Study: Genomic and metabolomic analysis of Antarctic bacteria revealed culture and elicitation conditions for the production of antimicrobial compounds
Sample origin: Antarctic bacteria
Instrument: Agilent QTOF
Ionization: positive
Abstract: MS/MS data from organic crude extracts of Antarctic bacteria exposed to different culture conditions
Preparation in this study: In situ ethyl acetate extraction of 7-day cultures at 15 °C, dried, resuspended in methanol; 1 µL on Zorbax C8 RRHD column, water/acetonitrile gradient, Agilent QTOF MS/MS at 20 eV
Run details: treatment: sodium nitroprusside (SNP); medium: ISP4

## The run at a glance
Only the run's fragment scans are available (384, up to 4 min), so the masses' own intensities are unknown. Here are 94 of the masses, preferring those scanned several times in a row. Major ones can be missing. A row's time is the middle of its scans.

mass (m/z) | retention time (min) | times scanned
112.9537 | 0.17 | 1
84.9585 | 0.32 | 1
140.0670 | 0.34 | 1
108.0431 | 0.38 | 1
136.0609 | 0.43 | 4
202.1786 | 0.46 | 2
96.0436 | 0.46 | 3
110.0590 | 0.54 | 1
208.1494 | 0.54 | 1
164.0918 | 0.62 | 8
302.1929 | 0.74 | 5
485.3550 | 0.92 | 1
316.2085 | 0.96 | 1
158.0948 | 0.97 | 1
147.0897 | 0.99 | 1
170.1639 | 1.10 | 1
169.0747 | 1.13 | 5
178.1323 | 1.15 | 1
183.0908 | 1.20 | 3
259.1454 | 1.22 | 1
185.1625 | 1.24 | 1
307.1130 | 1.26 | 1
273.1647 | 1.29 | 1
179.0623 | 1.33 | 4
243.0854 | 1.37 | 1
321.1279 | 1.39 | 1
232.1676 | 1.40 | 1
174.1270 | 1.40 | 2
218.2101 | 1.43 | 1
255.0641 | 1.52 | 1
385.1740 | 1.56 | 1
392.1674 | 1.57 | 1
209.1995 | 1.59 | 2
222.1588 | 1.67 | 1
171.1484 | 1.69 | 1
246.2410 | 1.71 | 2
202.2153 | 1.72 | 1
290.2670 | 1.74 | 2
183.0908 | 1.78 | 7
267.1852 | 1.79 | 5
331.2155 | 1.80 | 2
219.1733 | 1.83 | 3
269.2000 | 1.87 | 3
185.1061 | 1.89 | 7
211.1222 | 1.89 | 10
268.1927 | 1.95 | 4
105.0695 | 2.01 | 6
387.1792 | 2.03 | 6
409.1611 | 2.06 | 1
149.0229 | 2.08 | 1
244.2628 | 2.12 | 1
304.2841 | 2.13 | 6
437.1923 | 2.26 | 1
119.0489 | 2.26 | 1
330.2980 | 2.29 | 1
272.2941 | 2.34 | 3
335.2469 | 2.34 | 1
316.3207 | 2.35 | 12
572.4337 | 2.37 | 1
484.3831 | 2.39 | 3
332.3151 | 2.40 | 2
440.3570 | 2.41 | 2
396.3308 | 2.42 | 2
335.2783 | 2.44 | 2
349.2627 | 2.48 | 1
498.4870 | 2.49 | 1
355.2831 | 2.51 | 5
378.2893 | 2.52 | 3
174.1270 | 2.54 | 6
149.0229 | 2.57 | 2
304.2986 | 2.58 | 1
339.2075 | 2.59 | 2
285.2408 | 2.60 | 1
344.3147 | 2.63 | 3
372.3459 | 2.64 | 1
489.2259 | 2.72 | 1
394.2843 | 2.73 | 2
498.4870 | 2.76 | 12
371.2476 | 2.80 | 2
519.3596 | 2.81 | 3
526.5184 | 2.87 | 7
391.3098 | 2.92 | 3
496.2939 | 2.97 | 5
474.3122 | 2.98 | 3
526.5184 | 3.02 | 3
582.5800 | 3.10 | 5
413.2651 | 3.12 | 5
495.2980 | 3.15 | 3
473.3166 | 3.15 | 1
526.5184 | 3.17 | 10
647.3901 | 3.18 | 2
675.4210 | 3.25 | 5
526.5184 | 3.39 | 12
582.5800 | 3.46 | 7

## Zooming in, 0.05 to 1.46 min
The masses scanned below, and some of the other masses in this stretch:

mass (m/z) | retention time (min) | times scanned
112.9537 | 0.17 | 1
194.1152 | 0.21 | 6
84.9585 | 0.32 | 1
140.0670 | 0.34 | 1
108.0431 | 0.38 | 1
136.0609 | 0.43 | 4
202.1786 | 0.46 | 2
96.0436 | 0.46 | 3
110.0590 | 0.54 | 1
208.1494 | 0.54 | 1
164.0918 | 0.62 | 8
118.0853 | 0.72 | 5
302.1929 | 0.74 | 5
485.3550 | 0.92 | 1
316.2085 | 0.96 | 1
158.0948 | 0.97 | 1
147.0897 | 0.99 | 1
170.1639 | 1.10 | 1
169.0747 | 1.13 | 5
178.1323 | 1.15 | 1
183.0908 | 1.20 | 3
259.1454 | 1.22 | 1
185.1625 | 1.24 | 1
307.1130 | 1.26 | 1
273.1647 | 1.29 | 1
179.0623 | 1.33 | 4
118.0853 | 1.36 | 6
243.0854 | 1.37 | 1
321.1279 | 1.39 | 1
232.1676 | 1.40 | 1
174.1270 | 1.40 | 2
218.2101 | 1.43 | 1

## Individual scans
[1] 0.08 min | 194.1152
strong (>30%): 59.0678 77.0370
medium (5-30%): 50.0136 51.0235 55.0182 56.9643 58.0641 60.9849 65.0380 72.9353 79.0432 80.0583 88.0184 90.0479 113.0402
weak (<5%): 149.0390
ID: C11H16NO2+; most likely C11H15NO2 as [M+H]+. No structure assigned. Estimated probability 0.86.
Peak formulas, by exact mass:
- 51.0235 C4H3+
- 55.0182 C3H3O+
- 58.0641 C3H8N+
- 65.0380 C5H5+
- 77.0370 C6H5+

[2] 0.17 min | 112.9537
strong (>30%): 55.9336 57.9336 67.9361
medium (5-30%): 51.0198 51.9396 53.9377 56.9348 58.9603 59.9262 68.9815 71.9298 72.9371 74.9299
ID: Reads as inorganic or metal-containing ion. Estimated probability 0.80.

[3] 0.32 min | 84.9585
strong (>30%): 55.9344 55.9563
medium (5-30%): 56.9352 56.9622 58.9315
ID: Reads as inorganic or metal-containing ion. Estimated probability 0.80.

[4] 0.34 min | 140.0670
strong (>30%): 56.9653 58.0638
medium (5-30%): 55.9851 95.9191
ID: Composition C5H11NNaO2+; not identified further. Another ion of the same compound would help confirm this. Some main peaks are unassigned, so the spectrum may be mixed.

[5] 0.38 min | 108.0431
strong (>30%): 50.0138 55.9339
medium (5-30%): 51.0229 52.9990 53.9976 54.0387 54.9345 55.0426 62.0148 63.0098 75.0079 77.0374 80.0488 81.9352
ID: C6H6NO+; most likely C6H5NO as [M+H]+. No structure assigned. Some main peaks are unassigned, so the spectrum may be mixed.

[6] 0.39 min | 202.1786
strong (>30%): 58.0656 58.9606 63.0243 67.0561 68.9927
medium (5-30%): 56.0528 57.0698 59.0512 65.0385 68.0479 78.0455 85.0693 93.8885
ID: Tentative composition C11H24NO2+. Estimated probability 0.75.
Peak formulas, by exact mass:
- 57.0698 C4H9+
- 58.0656 C3H8N+
- 63.0243 C5H3+
- 65.0385 C5H5+
- 68.0479 C4H6N+

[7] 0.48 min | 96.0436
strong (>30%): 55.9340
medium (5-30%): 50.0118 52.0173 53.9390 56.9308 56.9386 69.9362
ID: Tentative composition C5H6NO+. This scan alone may not settle the call. Some main peaks are unassigned, so the spectrum may be mixed.

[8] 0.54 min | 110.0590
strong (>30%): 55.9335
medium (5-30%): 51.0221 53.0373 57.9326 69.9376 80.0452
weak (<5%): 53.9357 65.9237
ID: Composition C6H8NO+; not identified further. This scan alone may not settle the call. Some main peaks are unassigned, so the spectrum may be mixed.

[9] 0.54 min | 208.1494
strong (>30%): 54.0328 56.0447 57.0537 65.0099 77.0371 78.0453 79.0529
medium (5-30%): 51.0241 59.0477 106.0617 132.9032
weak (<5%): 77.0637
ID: Formula: undetermined. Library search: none.

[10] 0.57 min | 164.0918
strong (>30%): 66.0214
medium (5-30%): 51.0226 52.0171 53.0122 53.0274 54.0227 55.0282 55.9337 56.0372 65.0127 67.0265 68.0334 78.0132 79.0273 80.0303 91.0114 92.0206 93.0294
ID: Likely 6-dimethylaminopurine, CN(C)c1ncnc2nc[nH]c12 (C7H9N5, [M+H]+). Estimated probability 0.85.
Candidates for C7H9N5 [M+H]+, with the chance of each:
- 85% 6-dimethylaminopurine, CN(C)c1ncnc2nc[nH]c12
- 15% other
Peak formulas, by exact mass:
- 51.0226 C4H3+
- 52.0171 C3H2N+
- 53.0122 C2HN2+
- 55.0282 C2H3N2+
- 65.0127 C3HN2+
- 79.0273 C4H3N2+

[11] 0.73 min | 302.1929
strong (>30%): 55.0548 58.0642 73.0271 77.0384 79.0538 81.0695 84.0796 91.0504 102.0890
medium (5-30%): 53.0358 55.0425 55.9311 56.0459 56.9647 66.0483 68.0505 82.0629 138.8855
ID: C15H28NO5+; most likely C15H27NO5 as [M+H]+. No structure assigned. Estimated probability 0.78.
Candidates for C15H27NO5 [M+H]+, with the chance of each:
- 11% CC1(C)CC(OC(=O)CCC(=O)O)CC(C)(C)N1CCO
- 4% CC1(C)CC(O)CC(C)(C)N1CCOC(=O)CCC(=O)O
- 85% other
Peak formulas, by exact mass:
- 55.0548 C4H7+
- 58.0642 C3H8N+
- 68.0505 C4H6N+
- 73.0271 C3H5O2+
- 77.0384 C6H5+
- 79.0538 C6H7+
- 81.0695 C6H9+
- 84.0796 C5H10N+

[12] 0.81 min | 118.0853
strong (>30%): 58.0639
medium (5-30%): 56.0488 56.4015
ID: Composition C5H12NO2+; not identified further. This scan alone may not settle the call. Estimated probability 0.96.
Peak formulas, by exact mass:
- 56.0488 C3H6N+
- 58.0639 C3H8N+

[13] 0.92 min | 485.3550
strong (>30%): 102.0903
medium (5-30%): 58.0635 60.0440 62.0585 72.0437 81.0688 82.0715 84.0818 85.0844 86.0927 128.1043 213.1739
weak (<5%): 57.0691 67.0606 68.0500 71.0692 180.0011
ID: Tentative composition C26H49N2O6+. This scan alone may not settle the call. Estimated probability 0.76.
Peak formulas, by exact mass:
- 58.0635 C3H8N+
- 60.0440 C2H6NO+
- 62.0585 C2H8NO+
- 72.0437 C3H6NO+
- 81.0688 C6H9+
- 84.0818 C5H10N+
- 102.0903 C5H12NO+

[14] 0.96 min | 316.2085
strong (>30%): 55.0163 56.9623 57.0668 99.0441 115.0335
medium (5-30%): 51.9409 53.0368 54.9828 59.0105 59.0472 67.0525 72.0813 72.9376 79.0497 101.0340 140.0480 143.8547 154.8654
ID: Tentative composition C16H30NO5+. This scan alone may not settle the call. Some main peaks are unassigned, so the spectrum may be mixed.

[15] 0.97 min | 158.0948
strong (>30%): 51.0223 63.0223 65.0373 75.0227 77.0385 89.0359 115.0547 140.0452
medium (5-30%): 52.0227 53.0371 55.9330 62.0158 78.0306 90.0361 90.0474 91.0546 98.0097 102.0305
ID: By mass alone: 91.0546 C7H7+, 77.0385 C6H5+. Formula: undetermined. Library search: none.

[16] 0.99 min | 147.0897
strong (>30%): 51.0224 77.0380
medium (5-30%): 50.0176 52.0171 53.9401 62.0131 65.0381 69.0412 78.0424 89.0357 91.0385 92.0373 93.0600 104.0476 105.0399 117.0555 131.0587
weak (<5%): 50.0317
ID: Likely Dimethylbenzimidazole, Cc1cc2nc[nH]c2cc1C (C9H10N2, [M+H]+). Estimated probability 0.71.
Candidates for C9H10N2 [M+H]+, with the chance of each:
- 71% Dimethylbenzimidazole, Cc1cc2nc[nH]c2cc1C
- 29% other
Peak formulas, by exact mass:
- 51.0224 C4H3+
- 52.0171 C3H2N+
- 65.0381 C5H5+
- 77.0380 C6H5+ phenyl
- 104.0476 C7H6N+
- 131.0587 C8H7N2+

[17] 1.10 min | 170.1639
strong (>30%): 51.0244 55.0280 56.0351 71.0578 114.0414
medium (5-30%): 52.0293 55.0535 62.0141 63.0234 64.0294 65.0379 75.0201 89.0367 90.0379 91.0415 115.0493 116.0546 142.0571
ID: Tentative composition C9H20N3+. Another ion of the same compound would help confirm this. Estimated probability 0.51.
Peak formulas, by exact mass:
- 51.0244 C4H3+
- 55.0280 C2H3N2+
- 55.0535 C4H7+
- 63.0234 C5H3+
- 65.0379 C5H5+
- 89.0367 C7H5+

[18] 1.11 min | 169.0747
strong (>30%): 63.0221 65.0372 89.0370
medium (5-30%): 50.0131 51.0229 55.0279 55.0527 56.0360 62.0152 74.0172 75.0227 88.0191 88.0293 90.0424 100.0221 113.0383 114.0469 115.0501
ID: [M+H]+ of C11H8N2; best candidate, uncertain: Norharman, c1ccc2c(c1)[nH]c1cnccc12. Estimated probability 0.52.
Candidates for C11H8N2 [M+H]+, with the chance of each:
- 52% Norharman, c1ccc2c(c1)[nH]c1cnccc12
- 4% C1=Cc2c[nH]c3cccc(c23)C=N1
- 44% other
Peak formulas, by exact mass:
- 51.0229 C4H3+
- 55.0279 C2H3N2+
- 63.0221 C5H3+
- 65.0372 C5H5+
- 89.0370 C7H5+
- 113.0383 C9H5+

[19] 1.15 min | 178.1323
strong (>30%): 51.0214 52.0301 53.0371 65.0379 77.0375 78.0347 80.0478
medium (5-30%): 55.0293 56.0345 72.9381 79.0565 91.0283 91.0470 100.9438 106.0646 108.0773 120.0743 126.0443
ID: By mass alone: 55.0293 C2H3N2+. Formula candidates: C10H16N3+ 0.33. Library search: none.

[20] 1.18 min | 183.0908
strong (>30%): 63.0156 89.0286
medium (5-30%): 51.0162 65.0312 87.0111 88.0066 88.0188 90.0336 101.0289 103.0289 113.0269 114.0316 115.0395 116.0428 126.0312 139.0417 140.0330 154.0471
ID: Tentative composition C12H11N2+. This scan alone may not settle the call. Some main peaks are unassigned, so the spectrum may be mixed.

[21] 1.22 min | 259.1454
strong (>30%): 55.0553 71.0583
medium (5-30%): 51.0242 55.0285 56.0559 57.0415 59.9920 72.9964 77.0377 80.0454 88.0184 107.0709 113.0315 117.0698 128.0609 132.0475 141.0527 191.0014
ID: By mass alone: 117.0698 C9H9+, 55.0553 C4H7+, 55.0285 C2H3N2+, 51.0242 C4H3+. Formula: undetermined. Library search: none.

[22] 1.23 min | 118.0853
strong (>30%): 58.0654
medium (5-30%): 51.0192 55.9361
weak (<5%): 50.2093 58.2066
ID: Composition C5H12NO2+; not identified further. Estimated probability 0.91.
Peak formulas, by exact mass:
- 58.0654 C3H8N+

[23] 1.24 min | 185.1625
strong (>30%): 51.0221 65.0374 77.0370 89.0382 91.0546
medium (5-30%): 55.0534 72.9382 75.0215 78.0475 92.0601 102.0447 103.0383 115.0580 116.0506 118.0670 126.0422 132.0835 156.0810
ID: Tentative composition C10H21N2O+. This scan alone may not settle the call. Estimated probability 0.69.
Peak formulas, by exact mass:
- 51.0221 C4H3+
- 55.0534 C4H7+
- 65.0374 C5H5+
- 77.0370 C6H5+
- 89.0382 C7H5+
- 91.0546 C7H7+

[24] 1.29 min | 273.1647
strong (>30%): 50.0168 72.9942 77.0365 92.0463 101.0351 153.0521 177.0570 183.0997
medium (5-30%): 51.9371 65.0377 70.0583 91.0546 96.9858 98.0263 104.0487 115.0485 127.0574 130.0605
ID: By mass alone: 91.0546 C7H7+. Formula: undetermined. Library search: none.

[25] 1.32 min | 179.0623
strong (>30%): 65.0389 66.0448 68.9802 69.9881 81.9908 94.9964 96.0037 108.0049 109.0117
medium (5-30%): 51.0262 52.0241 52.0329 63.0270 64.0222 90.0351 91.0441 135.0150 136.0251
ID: [M+H]+ of C9H10N2S; best candidate, uncertain: N,N-dimethyl-1,3-benzothiazol-2-amine, CN(C)c1nc2ccccc2s1. Estimated probability 0.59.
Candidates for C9H10N2S [M+H]+, with the chance of each:
- 59% N,N-dimethyl-1,3-benzothiazol-2-amine, CN(C)c1nc2ccccc2s1
- 41% other
Peak formulas, by exact mass:
- 63.0270 C2H7S+
- 64.0222 CH6NS+
- 65.0389 C5H5+
- 68.9802 C3HS+
- 90.0351 C6H4N+
- 109.0117 C6H5S+

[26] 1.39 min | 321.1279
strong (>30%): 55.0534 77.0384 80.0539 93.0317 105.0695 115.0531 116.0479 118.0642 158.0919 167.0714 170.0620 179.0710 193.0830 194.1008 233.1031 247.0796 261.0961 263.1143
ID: By mass alone: 55.0534 C4H7+. Formula: undetermined. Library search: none.

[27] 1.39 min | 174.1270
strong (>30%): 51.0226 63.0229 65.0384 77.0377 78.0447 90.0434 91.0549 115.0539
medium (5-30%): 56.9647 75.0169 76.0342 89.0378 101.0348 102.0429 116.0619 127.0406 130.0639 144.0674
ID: [M+H]+ of C12H15N; best candidate, uncertain: 2,2,4-Trimethyl-1,2-dihydroquinoline, CC1=CC(C)(C)Nc2ccccc21. Estimated probability 0.54.
Candidates for C12H15N [M+H]+, with the chance of each:
- 54% 2,2,4-Trimethyl-1,2-dihydroquinoline, CC1=CC(C)(C)Nc2ccccc21
- 46% other
Peak formulas, by exact mass:
- 51.0226 C4H3+
- 63.0229 C5H3+
- 65.0384 C5H5+
- 77.0377 C6H5+
- 89.0378 C7H5+
- 91.0549 C7H7+
- 115.0539 C9H7+
- 130.0639 C9H8N+

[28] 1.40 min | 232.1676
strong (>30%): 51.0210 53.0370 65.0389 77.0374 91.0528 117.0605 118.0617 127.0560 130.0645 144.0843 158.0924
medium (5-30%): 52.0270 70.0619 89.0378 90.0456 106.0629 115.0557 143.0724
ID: By mass alone: 65.0389 C5H5+. Formula candidates: C15H22NO+ 0.47. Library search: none.

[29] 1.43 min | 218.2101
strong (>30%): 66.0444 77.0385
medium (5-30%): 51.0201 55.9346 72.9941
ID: Tentative composition C12H28NO2+.

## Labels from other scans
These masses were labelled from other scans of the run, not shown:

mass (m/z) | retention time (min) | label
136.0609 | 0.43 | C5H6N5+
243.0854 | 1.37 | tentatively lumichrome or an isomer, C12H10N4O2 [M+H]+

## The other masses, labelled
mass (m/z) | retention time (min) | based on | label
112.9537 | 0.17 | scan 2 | probably an inorganic or metal-containing ion
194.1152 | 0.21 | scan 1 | probably C11H15NO2 [M+H]+
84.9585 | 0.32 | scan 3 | probably an inorganic or metal-containing ion
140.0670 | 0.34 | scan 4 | probably C5H11NNaO2+ (the spectrum may be mixed)
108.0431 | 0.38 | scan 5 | probably C6H5NO [M+H]+ (the spectrum may be mixed)
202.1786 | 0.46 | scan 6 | tentatively C11H24NO2+
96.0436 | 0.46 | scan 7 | tentatively C5H6NO+ (the spectrum may be mixed)
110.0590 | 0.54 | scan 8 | probably C6H8NO+ (the spectrum may be mixed)
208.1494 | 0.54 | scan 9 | no label
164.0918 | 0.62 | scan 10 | likely 6-dimethylaminopurine, C7H9N5 [M+H]+
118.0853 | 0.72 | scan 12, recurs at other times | probably C5H12NO2+ (perhaps background, or a peak's tail)
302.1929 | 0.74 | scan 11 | probably C15H27NO5 [M+H]+
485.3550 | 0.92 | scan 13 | tentatively C26H49N2O6+
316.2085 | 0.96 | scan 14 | tentatively C16H30NO5+ (the spectrum may be mixed)
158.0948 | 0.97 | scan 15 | no label
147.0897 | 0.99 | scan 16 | likely Dimethylbenzimidazole, C9H10N2 [M+H]+
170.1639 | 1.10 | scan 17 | tentatively C9H20N3+
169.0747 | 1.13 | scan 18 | tentatively Norharman, C11H8N2 [M+H]+
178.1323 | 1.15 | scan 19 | no label
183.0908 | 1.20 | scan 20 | tentatively C12H11N2+ (the spectrum may be mixed)
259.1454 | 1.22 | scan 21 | no label
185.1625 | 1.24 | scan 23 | tentatively C10H21N2O+
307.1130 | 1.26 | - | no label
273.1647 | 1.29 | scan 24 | no label
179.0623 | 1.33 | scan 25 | tentatively N,N-dimethyl-1,3-benzothiazol-2-amine, C9H10N2S [M+H]+, usually a lab contaminant
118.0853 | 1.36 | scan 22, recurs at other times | C5H12NO2+ (perhaps background, or a peak's tail)
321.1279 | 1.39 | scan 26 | no label
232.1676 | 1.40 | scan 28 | no label
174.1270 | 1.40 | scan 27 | tentatively 2,2,4-Trimethyl-1,2-dihydroquinoline, C12H15N [M+H]+, usually a lab contaminant
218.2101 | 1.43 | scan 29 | tentatively C12H28NO2+